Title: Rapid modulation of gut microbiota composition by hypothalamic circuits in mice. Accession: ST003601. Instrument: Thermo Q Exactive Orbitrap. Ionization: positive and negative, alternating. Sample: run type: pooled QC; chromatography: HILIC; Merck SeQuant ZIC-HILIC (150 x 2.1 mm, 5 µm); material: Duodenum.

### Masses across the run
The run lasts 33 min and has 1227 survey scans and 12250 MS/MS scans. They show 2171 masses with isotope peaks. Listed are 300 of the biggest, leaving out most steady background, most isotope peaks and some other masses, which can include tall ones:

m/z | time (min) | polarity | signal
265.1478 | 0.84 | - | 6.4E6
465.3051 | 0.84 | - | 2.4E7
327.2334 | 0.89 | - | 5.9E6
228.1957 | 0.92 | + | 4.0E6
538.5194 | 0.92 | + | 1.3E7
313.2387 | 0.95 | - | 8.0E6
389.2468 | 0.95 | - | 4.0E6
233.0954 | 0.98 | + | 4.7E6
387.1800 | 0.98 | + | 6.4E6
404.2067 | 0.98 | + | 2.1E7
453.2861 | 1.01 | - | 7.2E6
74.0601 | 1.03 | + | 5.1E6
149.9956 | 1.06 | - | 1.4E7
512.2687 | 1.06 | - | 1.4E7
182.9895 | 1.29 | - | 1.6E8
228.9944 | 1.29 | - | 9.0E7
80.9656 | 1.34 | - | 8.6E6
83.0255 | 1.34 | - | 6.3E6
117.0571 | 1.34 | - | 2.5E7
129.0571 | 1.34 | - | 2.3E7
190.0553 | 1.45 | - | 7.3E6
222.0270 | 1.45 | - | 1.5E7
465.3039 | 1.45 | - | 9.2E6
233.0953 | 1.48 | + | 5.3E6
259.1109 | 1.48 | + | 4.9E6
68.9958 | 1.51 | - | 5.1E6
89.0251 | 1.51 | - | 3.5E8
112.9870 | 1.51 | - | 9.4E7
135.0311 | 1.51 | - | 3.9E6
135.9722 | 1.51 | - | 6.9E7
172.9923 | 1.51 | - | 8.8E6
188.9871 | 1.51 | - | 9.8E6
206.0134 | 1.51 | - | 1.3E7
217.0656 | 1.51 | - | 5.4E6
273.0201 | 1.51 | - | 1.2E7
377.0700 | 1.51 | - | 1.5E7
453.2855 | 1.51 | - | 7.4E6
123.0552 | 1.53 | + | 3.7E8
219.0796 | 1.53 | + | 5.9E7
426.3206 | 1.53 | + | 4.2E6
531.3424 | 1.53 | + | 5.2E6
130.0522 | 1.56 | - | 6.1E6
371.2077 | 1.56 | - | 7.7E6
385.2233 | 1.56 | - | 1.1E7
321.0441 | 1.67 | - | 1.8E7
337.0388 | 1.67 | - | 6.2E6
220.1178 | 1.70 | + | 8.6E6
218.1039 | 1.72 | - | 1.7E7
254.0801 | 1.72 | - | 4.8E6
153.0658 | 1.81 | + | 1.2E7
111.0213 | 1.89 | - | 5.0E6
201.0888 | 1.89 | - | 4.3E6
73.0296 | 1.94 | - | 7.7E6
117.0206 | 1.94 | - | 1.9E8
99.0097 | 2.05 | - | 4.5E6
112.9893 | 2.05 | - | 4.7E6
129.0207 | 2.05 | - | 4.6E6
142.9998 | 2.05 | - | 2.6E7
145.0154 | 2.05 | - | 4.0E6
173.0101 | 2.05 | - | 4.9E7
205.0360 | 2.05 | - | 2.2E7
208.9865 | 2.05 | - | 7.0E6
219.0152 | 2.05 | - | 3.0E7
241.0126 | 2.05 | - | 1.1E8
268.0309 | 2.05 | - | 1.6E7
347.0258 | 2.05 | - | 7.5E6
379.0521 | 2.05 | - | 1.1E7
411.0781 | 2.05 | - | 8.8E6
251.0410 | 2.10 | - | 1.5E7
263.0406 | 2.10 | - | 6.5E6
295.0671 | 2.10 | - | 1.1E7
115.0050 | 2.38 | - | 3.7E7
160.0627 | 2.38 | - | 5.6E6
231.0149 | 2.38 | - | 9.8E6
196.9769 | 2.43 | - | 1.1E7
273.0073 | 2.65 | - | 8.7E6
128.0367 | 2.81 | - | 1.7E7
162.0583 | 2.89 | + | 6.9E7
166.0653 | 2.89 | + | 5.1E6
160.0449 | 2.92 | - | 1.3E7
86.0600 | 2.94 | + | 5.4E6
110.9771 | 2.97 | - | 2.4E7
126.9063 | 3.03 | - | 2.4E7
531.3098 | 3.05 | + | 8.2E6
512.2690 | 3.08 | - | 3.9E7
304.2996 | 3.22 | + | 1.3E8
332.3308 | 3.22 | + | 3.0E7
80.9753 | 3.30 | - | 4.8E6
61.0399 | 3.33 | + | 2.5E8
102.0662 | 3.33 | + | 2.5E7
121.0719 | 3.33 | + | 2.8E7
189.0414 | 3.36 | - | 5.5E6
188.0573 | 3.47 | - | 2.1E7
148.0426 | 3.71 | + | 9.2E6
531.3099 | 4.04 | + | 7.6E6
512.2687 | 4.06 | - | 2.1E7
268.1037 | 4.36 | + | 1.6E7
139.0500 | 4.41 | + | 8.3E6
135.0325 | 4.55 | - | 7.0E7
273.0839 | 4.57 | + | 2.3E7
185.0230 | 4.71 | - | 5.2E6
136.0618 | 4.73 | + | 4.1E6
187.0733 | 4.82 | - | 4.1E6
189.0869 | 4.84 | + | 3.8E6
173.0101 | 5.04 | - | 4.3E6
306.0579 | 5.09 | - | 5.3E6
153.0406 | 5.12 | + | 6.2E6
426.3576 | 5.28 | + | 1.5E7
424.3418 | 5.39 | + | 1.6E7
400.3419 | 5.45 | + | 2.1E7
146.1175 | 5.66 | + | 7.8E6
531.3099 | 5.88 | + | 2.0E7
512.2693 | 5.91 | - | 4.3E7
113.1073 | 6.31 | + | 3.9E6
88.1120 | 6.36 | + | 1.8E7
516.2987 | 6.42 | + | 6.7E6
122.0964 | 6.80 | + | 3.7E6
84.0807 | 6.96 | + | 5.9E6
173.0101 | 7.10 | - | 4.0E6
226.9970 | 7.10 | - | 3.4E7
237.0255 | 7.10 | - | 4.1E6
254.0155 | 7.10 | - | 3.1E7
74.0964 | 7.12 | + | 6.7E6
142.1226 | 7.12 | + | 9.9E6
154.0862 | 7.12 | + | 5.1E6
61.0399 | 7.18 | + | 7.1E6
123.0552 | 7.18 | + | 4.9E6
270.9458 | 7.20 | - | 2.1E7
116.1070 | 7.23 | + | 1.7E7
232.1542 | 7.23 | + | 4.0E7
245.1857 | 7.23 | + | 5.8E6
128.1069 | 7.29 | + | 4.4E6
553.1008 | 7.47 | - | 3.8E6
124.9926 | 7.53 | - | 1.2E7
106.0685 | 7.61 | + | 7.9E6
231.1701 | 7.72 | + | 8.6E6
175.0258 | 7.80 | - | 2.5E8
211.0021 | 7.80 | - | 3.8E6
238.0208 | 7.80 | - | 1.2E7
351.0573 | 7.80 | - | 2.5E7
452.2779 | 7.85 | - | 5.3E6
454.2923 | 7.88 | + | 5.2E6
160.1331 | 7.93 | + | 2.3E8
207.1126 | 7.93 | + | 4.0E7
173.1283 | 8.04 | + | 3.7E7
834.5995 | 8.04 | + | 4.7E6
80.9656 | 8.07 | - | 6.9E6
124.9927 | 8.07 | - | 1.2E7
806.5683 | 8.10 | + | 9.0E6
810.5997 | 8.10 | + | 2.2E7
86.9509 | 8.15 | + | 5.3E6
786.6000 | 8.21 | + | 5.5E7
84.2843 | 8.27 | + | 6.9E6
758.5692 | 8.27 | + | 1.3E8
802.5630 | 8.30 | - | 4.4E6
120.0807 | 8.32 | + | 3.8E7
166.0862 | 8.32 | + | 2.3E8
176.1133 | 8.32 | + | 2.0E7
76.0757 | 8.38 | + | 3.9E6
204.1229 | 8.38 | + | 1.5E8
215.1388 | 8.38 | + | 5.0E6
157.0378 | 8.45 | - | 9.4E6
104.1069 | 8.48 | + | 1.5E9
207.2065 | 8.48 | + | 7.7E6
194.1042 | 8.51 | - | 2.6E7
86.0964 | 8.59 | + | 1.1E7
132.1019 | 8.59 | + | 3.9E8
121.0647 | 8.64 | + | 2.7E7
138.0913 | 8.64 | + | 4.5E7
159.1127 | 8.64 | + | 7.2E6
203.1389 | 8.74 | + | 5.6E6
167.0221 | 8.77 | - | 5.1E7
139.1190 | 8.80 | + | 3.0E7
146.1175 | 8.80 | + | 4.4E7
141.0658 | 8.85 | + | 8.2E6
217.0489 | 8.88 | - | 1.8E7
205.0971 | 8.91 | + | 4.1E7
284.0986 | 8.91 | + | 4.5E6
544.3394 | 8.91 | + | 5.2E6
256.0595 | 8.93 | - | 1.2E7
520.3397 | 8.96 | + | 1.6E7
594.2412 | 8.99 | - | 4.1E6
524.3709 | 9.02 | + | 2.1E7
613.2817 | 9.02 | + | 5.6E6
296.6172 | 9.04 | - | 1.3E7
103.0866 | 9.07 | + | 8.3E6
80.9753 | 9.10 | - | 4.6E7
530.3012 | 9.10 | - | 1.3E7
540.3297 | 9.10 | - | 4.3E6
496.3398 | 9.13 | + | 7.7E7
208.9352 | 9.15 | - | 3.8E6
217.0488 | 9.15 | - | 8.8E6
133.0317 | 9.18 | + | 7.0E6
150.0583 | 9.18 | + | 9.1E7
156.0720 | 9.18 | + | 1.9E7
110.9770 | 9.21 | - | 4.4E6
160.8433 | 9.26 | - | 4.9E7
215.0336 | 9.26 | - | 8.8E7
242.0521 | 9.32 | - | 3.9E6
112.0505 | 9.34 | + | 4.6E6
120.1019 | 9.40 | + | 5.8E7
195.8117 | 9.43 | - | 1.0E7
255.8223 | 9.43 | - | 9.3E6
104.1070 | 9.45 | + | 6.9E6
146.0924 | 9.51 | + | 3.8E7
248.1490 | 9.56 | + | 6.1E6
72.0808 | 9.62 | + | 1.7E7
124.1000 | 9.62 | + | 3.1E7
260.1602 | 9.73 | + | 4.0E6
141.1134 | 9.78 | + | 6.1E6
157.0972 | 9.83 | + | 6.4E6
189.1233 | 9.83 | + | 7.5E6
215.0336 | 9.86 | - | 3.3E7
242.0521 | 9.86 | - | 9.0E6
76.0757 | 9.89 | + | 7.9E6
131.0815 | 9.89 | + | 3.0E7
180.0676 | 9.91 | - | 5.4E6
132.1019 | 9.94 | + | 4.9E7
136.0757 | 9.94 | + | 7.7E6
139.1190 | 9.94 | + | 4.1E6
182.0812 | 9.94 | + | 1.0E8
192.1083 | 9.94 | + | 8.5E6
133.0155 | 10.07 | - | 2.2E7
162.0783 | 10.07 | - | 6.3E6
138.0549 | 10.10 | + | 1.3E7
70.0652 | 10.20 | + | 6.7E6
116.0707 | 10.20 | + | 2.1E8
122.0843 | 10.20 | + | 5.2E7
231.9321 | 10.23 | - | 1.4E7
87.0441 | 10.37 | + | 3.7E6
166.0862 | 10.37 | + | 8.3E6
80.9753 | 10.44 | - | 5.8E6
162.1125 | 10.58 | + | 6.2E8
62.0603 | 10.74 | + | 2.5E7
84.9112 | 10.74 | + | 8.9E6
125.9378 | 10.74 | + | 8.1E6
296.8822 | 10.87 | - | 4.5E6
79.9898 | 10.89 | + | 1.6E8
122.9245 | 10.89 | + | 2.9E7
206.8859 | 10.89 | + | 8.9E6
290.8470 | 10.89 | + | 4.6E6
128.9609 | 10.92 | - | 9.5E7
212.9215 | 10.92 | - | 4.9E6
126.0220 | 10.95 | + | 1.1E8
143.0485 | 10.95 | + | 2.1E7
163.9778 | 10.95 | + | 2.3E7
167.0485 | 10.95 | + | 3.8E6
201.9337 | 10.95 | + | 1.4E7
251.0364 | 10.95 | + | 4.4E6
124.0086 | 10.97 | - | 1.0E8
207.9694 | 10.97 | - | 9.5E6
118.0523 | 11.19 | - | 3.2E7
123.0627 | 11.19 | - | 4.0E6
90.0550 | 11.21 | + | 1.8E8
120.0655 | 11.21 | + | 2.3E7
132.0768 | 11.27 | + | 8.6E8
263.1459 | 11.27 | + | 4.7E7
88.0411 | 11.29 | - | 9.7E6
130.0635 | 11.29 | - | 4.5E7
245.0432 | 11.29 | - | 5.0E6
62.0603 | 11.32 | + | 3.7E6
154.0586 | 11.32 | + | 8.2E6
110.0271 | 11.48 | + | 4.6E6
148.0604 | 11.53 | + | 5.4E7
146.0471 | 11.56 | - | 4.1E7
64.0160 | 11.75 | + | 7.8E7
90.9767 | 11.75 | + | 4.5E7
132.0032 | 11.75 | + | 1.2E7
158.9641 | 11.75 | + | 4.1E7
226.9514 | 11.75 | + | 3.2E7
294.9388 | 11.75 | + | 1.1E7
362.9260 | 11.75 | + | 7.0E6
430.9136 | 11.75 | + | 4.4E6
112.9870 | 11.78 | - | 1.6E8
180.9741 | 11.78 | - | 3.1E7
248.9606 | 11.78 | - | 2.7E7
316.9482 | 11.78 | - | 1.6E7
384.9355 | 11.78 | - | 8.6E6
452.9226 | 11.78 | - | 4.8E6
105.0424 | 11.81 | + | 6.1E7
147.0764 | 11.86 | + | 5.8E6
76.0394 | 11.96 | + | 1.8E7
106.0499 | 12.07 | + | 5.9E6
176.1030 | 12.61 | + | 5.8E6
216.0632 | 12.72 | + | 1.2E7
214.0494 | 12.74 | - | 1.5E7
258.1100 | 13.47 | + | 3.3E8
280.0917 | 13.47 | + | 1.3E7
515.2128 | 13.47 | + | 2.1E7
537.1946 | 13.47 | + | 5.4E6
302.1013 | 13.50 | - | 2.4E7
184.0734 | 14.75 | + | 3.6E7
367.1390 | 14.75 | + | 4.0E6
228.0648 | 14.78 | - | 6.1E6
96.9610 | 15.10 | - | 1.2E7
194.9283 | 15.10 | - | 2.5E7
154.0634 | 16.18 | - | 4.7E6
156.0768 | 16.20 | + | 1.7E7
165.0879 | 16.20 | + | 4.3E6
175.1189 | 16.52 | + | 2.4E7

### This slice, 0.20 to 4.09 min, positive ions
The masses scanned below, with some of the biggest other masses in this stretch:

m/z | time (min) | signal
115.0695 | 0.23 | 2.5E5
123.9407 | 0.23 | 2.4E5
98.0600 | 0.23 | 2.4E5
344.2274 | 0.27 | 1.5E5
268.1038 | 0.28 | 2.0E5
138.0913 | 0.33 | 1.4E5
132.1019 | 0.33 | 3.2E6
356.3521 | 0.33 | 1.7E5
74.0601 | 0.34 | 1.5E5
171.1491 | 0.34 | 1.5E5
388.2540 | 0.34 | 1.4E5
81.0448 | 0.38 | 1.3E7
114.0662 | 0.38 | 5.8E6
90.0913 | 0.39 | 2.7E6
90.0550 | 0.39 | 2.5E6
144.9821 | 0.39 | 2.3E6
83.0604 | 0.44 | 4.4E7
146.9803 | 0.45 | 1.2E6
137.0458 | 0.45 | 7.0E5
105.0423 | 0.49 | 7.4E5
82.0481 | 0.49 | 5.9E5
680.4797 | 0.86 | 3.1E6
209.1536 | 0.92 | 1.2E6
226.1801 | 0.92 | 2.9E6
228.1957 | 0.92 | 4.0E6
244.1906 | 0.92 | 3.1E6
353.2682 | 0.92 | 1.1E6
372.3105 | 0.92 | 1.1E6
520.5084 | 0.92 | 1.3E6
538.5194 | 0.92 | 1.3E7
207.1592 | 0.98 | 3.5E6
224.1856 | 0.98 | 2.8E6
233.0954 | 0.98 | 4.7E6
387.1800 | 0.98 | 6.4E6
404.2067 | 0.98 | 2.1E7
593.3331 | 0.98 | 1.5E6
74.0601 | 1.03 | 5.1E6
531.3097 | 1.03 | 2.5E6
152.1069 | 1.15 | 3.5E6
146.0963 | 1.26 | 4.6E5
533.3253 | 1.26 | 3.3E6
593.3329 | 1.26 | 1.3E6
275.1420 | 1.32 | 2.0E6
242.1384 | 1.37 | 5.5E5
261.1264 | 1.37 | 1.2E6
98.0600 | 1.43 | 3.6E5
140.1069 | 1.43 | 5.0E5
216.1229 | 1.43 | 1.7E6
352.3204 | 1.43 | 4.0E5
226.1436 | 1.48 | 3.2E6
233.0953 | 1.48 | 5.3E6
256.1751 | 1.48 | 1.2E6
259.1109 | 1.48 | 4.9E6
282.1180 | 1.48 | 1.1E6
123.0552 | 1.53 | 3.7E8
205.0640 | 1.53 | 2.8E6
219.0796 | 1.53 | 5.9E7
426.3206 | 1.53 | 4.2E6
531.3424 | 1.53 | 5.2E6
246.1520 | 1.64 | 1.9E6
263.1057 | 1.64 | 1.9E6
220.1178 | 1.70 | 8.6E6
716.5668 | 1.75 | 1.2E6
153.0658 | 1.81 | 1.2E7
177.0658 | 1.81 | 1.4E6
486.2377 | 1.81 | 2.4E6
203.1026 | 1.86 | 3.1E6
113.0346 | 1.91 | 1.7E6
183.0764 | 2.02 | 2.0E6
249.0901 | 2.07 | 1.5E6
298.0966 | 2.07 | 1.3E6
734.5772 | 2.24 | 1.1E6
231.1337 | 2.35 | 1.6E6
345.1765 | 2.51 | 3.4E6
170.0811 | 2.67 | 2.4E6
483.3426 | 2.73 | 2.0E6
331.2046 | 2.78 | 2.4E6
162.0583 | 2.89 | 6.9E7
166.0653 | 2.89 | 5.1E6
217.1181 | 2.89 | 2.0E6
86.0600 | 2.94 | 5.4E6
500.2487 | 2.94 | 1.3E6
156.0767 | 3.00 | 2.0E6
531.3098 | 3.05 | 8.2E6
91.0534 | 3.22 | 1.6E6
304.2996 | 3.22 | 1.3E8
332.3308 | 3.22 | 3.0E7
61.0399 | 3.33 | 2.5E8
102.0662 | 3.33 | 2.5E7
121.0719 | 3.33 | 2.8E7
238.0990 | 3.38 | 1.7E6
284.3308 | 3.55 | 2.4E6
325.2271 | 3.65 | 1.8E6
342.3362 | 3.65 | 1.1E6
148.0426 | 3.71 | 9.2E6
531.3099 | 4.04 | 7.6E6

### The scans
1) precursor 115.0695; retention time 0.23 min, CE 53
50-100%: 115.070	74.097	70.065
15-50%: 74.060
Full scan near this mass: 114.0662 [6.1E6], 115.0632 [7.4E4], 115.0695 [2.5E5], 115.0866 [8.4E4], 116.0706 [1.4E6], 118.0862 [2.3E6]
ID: The ion is C4H8N3O+. The selected precursor is its M+1 isotope peak.

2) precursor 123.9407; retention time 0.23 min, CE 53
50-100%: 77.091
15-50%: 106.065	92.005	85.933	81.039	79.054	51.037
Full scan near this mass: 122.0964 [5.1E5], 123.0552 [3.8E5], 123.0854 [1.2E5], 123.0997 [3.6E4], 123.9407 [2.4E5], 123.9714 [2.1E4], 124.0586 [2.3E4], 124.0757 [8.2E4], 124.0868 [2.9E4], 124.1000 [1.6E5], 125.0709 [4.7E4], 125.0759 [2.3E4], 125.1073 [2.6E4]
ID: No annotation. The spectrum may be mixed.

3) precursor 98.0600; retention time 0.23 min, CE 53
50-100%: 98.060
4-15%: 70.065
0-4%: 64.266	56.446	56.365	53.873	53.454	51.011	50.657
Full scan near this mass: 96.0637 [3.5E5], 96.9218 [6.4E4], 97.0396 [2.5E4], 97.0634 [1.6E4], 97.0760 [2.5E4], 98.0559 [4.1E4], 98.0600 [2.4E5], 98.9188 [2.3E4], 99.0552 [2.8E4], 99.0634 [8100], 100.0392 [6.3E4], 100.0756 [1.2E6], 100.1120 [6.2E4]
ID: The ion is C5H8NO+. This scan alone may not settle the call.

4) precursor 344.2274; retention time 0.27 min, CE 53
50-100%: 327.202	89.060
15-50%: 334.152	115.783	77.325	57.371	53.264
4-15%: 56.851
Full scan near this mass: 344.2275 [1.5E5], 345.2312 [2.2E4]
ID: Tentatively heptaethylene glycol, OCCOCCOCCOCCOCCOCCOCCO or a related isomer (C14H30O8, [M+NH4]+).
Ranked candidates for C14H30O8 [M+NH4]+: heptaethylene glycol, OCCOCCOCCOCCOCCOCCOCCO: 0.48; none of these: 0.52

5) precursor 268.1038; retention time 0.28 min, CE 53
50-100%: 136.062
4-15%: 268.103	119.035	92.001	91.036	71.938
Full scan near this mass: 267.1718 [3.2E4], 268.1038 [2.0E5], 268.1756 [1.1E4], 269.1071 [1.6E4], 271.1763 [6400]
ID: Tentatively Adenosine, Nc1ncnc2c1ncn2C1OC(CO)C(O)C1O or a related isomer (C10H13N5O4, [M+H]+).
Ranked candidates for C10H13N5O4 [M+H]+: Adenosine, Nc1ncnc2c1ncn2C1OC(CO)C(O)C1O: 0.34; none of these: 0.66

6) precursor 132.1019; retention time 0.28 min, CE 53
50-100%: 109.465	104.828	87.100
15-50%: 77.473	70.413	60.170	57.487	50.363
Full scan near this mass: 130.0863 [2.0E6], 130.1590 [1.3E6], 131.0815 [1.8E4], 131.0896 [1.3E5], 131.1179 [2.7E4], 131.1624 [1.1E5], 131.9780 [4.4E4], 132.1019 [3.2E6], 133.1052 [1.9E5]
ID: The ion is C6H14NO2+. This scan alone may not settle the call. Some main peaks are unassigned, so the spectrum may be mixed.

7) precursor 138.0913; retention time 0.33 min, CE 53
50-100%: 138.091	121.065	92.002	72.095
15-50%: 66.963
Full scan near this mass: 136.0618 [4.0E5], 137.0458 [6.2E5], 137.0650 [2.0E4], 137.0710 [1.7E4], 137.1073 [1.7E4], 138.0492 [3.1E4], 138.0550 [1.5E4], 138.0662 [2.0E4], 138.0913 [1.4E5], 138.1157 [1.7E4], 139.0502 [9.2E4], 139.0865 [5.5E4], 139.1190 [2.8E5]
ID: The ion is C8H12NO+.

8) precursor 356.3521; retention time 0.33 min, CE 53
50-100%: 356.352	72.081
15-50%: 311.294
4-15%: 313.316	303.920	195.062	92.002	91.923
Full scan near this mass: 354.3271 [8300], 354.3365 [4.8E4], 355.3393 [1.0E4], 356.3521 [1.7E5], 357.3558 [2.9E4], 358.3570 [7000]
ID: C22H46NO2+; most likely C22H45NO2 as [M+H]+. No structure assigned. This scan alone may not settle the call.
Ranked candidates for C22H45NO2 [M+H]+: 2-(dimethylamino)ethyl octadecanoate, CCCCCCCCCCCCCCCCCC(=O)OCCN(C)C: 0.15; none of these: 0.85

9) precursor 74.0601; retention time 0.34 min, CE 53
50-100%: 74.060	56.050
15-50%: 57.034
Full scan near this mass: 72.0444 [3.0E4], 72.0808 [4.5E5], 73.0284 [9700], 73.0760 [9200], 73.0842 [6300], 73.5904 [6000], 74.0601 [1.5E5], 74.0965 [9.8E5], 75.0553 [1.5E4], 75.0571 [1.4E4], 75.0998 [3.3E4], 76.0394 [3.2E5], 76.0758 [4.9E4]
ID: C3H8NO+; most likely C3H7NO as [M+H]+. No structure assigned. The spectrum may be mixed.
Ranked candidates for C3H7NO [M+H]+: Aminoacetone, CC(=O)CN: 0.25; Propanamide, CCC(N)=O: 0.04; 3-Aminopropanal, NCCC=O: 0.03; none of these: 0.68

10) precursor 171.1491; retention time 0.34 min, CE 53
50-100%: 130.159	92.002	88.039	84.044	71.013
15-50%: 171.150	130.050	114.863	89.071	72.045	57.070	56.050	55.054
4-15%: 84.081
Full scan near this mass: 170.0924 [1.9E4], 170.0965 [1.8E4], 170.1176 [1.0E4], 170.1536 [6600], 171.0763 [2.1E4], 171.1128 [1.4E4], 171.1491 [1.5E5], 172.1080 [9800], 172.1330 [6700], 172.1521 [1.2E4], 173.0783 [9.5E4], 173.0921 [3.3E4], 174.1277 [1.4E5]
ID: The ion is C9H19N2O+. This scan alone may not settle the call.

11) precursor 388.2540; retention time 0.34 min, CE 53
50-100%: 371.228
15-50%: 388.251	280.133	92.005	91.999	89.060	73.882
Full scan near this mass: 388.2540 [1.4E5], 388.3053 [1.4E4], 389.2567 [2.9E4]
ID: [M+NH4]+ of C16H34O9, probably Octaethylene glycol, OCCOCCOCCOCCOCCOCCOCCOCCO. This scan alone may not settle the call.
Ranked candidates for C16H34O9 [M+NH4]+: Octaethylene glycol, OCCOCCOCCOCCOCCOCCOCCOCCO: 0.75; none of these: 0.25

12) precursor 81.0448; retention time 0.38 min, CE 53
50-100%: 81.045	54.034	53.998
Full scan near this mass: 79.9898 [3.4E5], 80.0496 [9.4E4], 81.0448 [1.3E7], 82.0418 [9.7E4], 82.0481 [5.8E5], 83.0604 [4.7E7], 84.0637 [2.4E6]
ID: C4H5N2+; most likely C4H4N2 as [M+H]+. No structure assigned.
Ranked candidates for C4H4N2 [M+H]+: Pyrimidine, c1cncnc1: 0.29; Pyridazine, c1ccnnc1: 0.07; Pyrazine, c1cnccn1: 0.07; none of these: 0.57

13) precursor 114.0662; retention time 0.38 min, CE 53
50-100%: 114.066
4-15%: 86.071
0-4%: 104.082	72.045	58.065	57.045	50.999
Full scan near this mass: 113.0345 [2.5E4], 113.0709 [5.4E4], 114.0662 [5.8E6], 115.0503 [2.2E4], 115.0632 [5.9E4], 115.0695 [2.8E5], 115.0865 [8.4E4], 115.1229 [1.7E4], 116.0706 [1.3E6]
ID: Assigned product ions: 86.071 C3H8N3+, 72.045 C3H6NO+. Tentatively Creatinine, CN1CC(=O)NC1=N or a related isomer (C4H7N3O, [M+H]+).
Ranked candidates: Creatinine, CN1CC(=O)NC1=N as [M+H]+: 0.26; Creatine, CN(CC(=O)O)C(=N)N as [M+H-H2O]+: 0.07; none of these: 0.67

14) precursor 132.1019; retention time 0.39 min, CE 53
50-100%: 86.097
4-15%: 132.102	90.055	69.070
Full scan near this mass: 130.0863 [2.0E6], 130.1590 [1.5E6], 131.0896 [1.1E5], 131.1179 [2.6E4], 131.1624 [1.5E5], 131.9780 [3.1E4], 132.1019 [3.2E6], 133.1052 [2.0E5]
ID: Assigned ions: 90.055 C3H8NO2+, 86.097 C5H12N+, 69.070 C5H9+. Tentatively Leucine, CC(C)CC(N)C(=O)O or a related isomer (C6H13NO2, [M+H]+). Likely class: Carboxylic acids and derivatives.
Ranked candidates for C6H13NO2 [M+H]+: Leucine, CC(C)CC(N)C(=O)O: 0.27; Isoleucine, CCC(C)C(N)C(=O)O: 0.10; none of these: 0.63

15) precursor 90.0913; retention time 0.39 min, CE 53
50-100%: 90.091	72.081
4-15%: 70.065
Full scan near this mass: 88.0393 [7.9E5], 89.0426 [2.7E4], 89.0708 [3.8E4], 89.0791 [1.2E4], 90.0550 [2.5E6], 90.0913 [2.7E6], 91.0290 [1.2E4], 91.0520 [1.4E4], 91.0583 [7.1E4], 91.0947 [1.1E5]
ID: [M+H]+ of C4H11NO, probably Dimethylethanolamine, CN(C)CCO. Likely class: Organonitrogen compounds.
Ranked candidates for C4H11NO [M+H]+: Dimethylethanolamine, CN(C)CCO: 0.77; none of these: 0.23

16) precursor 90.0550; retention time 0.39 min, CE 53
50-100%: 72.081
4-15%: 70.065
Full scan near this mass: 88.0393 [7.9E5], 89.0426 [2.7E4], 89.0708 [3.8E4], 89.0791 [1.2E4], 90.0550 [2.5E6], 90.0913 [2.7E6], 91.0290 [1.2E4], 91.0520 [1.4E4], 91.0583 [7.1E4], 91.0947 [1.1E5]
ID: The ion is C3H8NO2+. Some main peaks are unassigned, so the spectrum may be mixed. The spectrum may be mixed.

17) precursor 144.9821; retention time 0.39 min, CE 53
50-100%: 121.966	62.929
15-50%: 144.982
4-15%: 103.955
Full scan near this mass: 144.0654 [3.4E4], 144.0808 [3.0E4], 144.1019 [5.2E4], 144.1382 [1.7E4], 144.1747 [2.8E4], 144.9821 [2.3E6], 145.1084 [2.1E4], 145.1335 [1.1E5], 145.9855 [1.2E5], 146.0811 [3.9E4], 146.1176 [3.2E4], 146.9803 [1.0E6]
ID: Reads as inorganic or metal-containing ion.

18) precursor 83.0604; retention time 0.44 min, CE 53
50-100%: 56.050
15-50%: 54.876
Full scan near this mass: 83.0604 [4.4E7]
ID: [M+H]+ of C4H6N2; best candidate, uncertain: Fomepizole, Cc1cn[nH]c1. This scan alone may not settle the call.
Ranked candidates for C4H6N2 [M+H]+: Fomepizole, Cc1cn[nH]c1: 0.60; 4-methylimidazole, Cc1cnc[nH]1: 0.08; none of these: 0.32

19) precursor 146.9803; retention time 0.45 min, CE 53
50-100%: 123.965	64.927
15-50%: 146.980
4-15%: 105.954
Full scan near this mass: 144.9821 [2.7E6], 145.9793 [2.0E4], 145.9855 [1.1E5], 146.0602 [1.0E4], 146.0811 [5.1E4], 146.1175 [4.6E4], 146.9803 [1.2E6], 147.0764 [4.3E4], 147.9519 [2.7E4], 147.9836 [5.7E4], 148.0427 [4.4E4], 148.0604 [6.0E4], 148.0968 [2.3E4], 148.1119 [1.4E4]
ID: Reads as inorganic or metal-containing ion.

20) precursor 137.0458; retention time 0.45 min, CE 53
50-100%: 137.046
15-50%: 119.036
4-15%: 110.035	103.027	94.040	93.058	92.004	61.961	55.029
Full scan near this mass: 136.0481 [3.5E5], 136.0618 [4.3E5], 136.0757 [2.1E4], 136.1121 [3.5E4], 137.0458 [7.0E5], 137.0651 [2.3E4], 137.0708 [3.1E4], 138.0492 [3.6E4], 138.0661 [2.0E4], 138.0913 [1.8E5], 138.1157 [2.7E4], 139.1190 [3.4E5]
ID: [M+H]+ of C5H4N4O, probably Hypoxanthine, Oc1ncnc2nc[nH]c12. Likely class: Imidazopyrimidines.
Ranked candidates for C5H4N4O [M+H]+: Hypoxanthine, Oc1ncnc2nc[nH]c12: 0.74; Allopurinol, Oc1ncnc2n[nH]cc12: 0.05; none of these: 0.21

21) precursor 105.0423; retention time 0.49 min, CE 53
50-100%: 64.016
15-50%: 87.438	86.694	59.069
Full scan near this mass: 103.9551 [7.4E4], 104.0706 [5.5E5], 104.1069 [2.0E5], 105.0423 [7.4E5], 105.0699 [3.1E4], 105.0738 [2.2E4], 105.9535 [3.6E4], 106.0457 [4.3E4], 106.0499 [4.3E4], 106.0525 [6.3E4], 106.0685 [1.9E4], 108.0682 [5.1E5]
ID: Best ion formula, uncertain: C4H6N2Na+. Some main peaks are unassigned, so the spectrum may be mixed.

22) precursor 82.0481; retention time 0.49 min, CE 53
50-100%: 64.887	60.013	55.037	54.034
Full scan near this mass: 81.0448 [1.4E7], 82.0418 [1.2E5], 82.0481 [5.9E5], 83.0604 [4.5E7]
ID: The ion is C4H5N2+. The selected precursor is its M+1 isotope peak.

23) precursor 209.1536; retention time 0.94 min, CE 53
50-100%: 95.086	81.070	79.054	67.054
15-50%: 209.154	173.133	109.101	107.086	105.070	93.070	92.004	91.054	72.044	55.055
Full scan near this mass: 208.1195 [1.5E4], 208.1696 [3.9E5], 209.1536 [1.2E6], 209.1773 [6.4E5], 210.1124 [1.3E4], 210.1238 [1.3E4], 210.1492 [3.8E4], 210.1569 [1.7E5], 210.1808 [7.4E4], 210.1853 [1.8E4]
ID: Fragment formulas: 81.070 C6H9+, 67.054 C5H7+. The ion is C13H21O2+.

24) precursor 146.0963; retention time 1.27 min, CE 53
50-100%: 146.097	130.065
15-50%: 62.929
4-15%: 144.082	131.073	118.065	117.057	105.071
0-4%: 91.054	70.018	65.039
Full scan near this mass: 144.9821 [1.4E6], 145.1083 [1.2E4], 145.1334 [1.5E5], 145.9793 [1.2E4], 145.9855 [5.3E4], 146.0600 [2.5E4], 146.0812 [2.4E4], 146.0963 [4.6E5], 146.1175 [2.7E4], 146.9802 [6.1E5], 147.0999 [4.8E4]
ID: Assigned ions: 130.065 C9H8N+, 118.065 C8H8N+, 105.071 C8H9+. The ion is C10H12N+.

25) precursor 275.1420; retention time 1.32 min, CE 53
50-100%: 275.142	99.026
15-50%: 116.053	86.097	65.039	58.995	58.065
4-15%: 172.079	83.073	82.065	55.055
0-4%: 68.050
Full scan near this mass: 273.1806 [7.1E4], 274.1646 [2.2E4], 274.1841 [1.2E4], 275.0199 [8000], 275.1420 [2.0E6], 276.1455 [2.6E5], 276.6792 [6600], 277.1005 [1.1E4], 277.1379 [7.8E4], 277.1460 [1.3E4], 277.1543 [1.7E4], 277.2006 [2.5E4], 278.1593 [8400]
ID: Fragment formulas: 99.026 C5H7S+, 86.097 C5H12N+, 58.995 C2H3S+, 58.065 C3H8N+. C12H23N2O3S+; most likely C12H22N2O3S as [M+H]+. No structure assigned. Likely class: Carboxylic acids and derivatives.
Ranked candidates for C12H22N2O3S [M+H]+: CCC(C)C(NC(=O)C1CSC(C)(C)N1)C(=O)O (in silico): 0.12; CC(C)CC(NC(=O)C1CSC(C)(C)N1)C(=O)O (in silico): 0.06; none of these: 0.82

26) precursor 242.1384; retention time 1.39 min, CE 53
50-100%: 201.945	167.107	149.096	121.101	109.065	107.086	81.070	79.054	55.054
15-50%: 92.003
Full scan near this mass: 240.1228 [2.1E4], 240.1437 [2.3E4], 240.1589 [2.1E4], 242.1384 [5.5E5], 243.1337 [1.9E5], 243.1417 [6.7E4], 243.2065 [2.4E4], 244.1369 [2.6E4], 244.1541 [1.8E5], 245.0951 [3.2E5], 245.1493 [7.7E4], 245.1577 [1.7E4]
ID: Peaks explained: 121.101 C9H13+, 107.086 C8H11+, 79.054 C6H7+. The ion is C12H20NO4+.

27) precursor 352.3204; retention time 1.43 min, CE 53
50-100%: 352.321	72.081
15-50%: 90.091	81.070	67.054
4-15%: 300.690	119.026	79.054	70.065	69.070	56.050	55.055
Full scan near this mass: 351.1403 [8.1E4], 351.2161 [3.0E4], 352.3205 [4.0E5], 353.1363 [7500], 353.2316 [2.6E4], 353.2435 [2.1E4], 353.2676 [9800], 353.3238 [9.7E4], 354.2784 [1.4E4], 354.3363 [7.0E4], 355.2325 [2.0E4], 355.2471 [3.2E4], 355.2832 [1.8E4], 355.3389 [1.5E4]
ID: Fragments: 90.091 C4H12NO+, 72.081 C4H10N+, 67.054 C5H7+. The ion is C22H42NO2+. Likely class: Fatty Acyls.

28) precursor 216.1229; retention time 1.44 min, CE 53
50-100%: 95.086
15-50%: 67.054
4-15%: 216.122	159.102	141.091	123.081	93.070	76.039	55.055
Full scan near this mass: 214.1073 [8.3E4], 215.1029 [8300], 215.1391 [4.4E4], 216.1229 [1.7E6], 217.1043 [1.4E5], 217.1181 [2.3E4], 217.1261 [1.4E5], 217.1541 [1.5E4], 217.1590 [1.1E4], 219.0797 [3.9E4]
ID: The ion is C10H18NO4+.

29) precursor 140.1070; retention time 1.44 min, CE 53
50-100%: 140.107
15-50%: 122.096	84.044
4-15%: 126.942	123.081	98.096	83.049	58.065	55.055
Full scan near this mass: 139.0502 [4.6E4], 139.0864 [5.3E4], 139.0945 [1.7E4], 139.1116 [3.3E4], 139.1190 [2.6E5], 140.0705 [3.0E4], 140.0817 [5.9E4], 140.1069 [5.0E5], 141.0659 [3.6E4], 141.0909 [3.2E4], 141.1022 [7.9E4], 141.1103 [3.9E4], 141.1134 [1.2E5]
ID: Assigned ions: 123.081 C8H11O+, 122.096 C8H12N+, 84.044 C4H6NO+. C8H14NO+; most likely C8H13NO as [M+H]+. No structure assigned.
Ranked candidates for C8H13NO [M+H]+: 5-imino-3,3-dimethylcyclohexan-1-one, CC1(C)CC(=N)CC(=O)C1: 0.23; CC1=NC(C)(C)CC(=O)C1 (in silico): 0.06; 4,4-dimethyl-3,5-dihydro-1H-azepin-2-one, CC1(C)CC=CNC(=O)C1: 0.03; none of these: 0.68

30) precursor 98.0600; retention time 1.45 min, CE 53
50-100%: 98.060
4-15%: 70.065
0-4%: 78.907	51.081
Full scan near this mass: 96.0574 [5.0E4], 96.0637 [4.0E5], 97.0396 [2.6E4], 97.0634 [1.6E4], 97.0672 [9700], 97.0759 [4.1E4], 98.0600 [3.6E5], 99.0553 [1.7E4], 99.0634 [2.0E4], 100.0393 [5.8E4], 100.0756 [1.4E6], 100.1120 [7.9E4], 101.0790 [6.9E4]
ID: The ion is C5H8NO+.
Ranked candidates for C5H9NO2 [M+H-H2O]+: Proline, O=C(O)C1CCCN1: 0.11; none of these: 0.89

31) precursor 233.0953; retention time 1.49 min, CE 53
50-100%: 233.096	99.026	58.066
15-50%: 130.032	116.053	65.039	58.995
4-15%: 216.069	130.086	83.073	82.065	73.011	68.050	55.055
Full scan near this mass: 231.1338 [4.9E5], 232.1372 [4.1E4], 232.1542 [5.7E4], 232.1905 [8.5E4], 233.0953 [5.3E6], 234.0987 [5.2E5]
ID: Fragment formulas: 99.026 C5H7S+, 58.066 C3H8N+. C9H17N2O3S+; most likely C9H16N2O3S as [M+H]+. No structure assigned. Likely class: Carboxylic acids and derivatives.
Ranked candidates for C9H16N2O3S [M+H]+: COC(=O)CNC(=O)C1CSC(C)(C)N1: 0.17; CC(NC(=O)C1CSC(C)(C)N1)C(=O)O (in silico): 0.13; none of these: 0.70

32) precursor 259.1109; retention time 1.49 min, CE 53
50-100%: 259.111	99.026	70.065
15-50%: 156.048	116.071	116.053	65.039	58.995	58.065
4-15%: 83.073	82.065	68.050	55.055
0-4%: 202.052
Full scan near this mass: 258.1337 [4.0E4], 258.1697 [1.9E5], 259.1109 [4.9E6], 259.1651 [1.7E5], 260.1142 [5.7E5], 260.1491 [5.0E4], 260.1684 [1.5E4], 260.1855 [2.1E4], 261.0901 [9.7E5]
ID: C11H19N2O3S+; most likely C11H18N2O3S as [M+H]+. No structure assigned. Likely class: Carboxylic acids and derivatives.
Ranked candidates for C11H18N2O3S [M+H]+: CC1(C)NC(C(=O)N2CCCC2C(=O)O)CS1 (in silico): 0.19; none of these: 0.81

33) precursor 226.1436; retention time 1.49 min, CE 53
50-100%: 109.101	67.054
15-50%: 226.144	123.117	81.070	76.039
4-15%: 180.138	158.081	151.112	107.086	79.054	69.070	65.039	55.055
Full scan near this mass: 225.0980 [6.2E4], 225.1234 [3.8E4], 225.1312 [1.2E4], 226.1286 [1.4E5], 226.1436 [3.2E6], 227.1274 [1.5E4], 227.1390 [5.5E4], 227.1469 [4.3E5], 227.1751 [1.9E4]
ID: The ion is C12H20NO3+. Likely class: Carboxylic acids and derivatives.

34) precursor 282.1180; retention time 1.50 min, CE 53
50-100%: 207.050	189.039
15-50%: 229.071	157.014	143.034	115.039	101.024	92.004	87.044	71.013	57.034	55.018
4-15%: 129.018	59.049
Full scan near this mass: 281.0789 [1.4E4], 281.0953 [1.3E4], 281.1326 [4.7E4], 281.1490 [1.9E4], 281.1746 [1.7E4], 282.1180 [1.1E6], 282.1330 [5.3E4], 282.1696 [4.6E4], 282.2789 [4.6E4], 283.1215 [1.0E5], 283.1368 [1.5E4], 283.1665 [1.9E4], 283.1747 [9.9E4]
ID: Assigned product ions: 207.050 C7H11O7+, 189.039 C7H9O6+. C10H20NO8+; most likely C10H16O8 as [M+NH4]+. No structure assigned.

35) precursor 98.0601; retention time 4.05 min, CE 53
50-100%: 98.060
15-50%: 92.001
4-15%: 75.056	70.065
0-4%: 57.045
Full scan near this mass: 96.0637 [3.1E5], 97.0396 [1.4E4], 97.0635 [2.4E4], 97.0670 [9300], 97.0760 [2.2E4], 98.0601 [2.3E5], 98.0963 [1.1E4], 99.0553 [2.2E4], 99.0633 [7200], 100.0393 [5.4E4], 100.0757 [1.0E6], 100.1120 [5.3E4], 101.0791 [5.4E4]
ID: Best ion formula, uncertain: C5H8NO+.

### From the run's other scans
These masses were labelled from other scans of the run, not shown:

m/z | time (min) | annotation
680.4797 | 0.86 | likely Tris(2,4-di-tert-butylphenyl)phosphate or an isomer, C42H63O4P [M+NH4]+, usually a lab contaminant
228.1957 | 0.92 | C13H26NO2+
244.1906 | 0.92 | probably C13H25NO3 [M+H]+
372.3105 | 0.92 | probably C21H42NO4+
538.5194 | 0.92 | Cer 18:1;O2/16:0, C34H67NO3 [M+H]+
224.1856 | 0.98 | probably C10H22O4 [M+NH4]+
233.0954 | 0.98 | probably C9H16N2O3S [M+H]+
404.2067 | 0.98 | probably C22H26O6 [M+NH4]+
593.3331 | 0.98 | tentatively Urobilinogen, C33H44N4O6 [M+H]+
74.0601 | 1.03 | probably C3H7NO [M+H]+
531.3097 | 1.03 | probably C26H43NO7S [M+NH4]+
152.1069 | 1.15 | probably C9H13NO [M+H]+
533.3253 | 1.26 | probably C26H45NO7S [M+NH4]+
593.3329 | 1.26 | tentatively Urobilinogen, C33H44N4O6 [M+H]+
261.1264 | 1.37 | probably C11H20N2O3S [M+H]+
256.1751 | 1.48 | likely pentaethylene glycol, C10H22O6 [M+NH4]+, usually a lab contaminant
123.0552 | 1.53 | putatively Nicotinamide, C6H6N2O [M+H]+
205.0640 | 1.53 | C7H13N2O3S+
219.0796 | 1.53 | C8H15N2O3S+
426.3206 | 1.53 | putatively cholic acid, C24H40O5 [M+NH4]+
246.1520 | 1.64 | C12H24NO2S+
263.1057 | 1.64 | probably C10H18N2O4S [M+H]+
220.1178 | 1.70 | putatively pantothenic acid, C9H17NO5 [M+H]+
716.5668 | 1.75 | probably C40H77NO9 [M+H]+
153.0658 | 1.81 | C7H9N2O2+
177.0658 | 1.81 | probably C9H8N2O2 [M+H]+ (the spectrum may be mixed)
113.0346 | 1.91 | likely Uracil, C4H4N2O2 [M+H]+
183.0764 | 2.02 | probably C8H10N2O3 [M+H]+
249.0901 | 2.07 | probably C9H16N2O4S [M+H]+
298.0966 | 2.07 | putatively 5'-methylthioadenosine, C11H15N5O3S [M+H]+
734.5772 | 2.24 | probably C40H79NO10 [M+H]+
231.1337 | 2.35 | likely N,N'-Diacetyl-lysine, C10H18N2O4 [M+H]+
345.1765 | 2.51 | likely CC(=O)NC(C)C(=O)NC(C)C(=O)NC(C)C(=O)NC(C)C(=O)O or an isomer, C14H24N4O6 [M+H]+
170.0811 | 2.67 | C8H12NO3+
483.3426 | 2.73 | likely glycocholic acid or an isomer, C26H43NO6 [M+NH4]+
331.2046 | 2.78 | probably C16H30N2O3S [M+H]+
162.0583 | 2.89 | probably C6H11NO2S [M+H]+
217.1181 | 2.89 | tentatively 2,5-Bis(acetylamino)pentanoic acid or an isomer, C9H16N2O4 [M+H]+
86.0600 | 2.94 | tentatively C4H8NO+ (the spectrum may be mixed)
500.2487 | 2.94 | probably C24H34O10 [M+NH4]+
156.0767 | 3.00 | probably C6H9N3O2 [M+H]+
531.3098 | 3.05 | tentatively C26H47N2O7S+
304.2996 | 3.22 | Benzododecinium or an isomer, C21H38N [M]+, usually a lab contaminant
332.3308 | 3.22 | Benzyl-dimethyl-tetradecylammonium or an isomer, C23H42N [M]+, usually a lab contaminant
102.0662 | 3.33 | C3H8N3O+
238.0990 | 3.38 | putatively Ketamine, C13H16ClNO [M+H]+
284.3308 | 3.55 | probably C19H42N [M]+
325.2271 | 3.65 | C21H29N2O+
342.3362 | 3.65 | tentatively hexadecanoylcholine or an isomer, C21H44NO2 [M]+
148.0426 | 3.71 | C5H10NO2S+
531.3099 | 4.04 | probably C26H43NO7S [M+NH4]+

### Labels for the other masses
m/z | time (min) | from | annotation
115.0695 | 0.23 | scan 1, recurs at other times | perhaps an isotope peak of C4H8N3O+ (perhaps background, or a peak's tail)
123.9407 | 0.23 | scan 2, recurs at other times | unknown (perhaps background, or a peak's tail)
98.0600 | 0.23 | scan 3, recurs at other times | probably C5H8NO+ (perhaps background, or a peak's tail)
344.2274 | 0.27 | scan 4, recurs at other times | tentatively heptaethylene glycol or an isomer, C14H30O8 [M+NH4]+, usually a lab contaminant (perhaps background, or a peak's tail)
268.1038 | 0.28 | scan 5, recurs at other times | tentatively Adenosine or an isomer, C10H13N5O4 [M+H]+ (perhaps background, or a peak's tail)
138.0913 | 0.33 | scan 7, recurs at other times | probably C8H12NO+ (perhaps background, or a peak's tail)
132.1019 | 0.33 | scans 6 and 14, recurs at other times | tentatively Leucine or an isomer, C6H13NO2 [M+H]+ (perhaps background, or a peak's tail)
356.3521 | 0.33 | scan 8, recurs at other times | probably C22H45NO2 [M+H]+ (perhaps background, or a peak's tail)
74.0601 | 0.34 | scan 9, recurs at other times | probably C3H7NO [M+H]+ (the spectrum may be mixed) (perhaps background, or a peak's tail)
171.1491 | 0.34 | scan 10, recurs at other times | probably C9H19N2O+ (perhaps background, or a peak's tail)
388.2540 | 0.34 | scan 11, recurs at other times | likely Octaethylene glycol, C16H34O9 [M+NH4]+, usually a lab contaminant (perhaps background, or a peak's tail)
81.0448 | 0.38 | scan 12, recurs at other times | probably C4H4N2 [M+H]+ (perhaps background, or a peak's tail)
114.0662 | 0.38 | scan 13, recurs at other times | tentatively Creatinine or an isomer, C4H7N3O [M+H]+ (perhaps background, or a peak's tail)
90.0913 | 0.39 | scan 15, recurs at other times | likely Dimethylethanolamine, C4H11NO [M+H]+ (perhaps background, or a peak's tail)
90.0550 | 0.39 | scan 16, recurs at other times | probably C3H8NO2+ (the spectrum may be mixed) (perhaps background, or a peak's tail)
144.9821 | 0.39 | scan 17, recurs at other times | probably an inorganic or metal-containing ion (perhaps background, or a peak's tail)
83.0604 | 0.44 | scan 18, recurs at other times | tentatively Fomepizole, C4H6N2 [M+H]+ (perhaps background, or a peak's tail)
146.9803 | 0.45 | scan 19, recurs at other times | probably an inorganic or metal-containing ion (perhaps background, or a peak's tail)
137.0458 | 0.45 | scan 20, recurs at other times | likely Hypoxanthine, C5H4N4O [M+H]+ (perhaps background, or a peak's tail)
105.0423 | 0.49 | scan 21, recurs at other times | tentatively C4H6N2Na+ (the spectrum may be mixed) (perhaps background, or a peak's tail)
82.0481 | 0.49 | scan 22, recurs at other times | perhaps an isotope peak of C4H5N2+ (perhaps background, or a peak's tail)
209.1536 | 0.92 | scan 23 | C13H21O2+
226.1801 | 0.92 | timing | probably [M+H-H2O]+ of the molecule that gives 244.1906 (C13H25NO3)
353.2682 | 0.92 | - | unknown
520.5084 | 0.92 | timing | probably [M+H-H2O]+ of the molecule that gives 538.5194 (Cer 18:1;O2/16:0)
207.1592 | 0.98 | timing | probably [M+H]+ of the molecule that gives 224.1856 (C10H22O4)
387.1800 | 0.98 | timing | probably [M+H]+ of the molecule that gives 404.2067 (C22H26O6)
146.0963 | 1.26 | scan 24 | C10H12N+
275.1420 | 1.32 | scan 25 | probably C12H22N2O3S [M+H]+
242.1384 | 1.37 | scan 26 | C12H20NO4+
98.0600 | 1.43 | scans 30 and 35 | C5H8NO+
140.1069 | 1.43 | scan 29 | probably C8H13NO [M+H]+
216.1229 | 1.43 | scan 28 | C10H18NO4+
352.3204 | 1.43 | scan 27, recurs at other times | C22H42NO2+ (perhaps background, or a peak's tail)
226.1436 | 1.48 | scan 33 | C12H20NO3+
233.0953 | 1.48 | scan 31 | probably C9H16N2O3S [M+H]+
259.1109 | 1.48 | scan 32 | probably C11H18N2O3S [M+H]+
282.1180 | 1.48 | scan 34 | probably C10H16O8 [M+NH4]+
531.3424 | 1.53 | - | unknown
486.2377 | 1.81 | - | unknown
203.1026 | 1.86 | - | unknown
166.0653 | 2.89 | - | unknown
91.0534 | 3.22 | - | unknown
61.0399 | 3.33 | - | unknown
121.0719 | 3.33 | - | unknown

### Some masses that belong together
- At 0.92 min, 2 masses probably come from one molecule, Cer 18:1;O2/16:0 (C34H67NO3): 538.5194 [M+H]+ and 520.5084 [M+H-H2O]+.
- At 0.92 min, 2 masses probably come from one molecule, C13H25NO3: 244.1906 [M+H]+ and 226.1801 [M+H-H2O]+.
- At 0.98 min, 2 masses probably come from one molecule, C22H26O6: 404.2067 [M+NH4]+ and 387.1800 [M+H]+.
- At 0.98 min, 2 masses probably come from one molecule, C10H22O4: 224.1856 [M+NH4]+ and 207.1592 [M+H]+.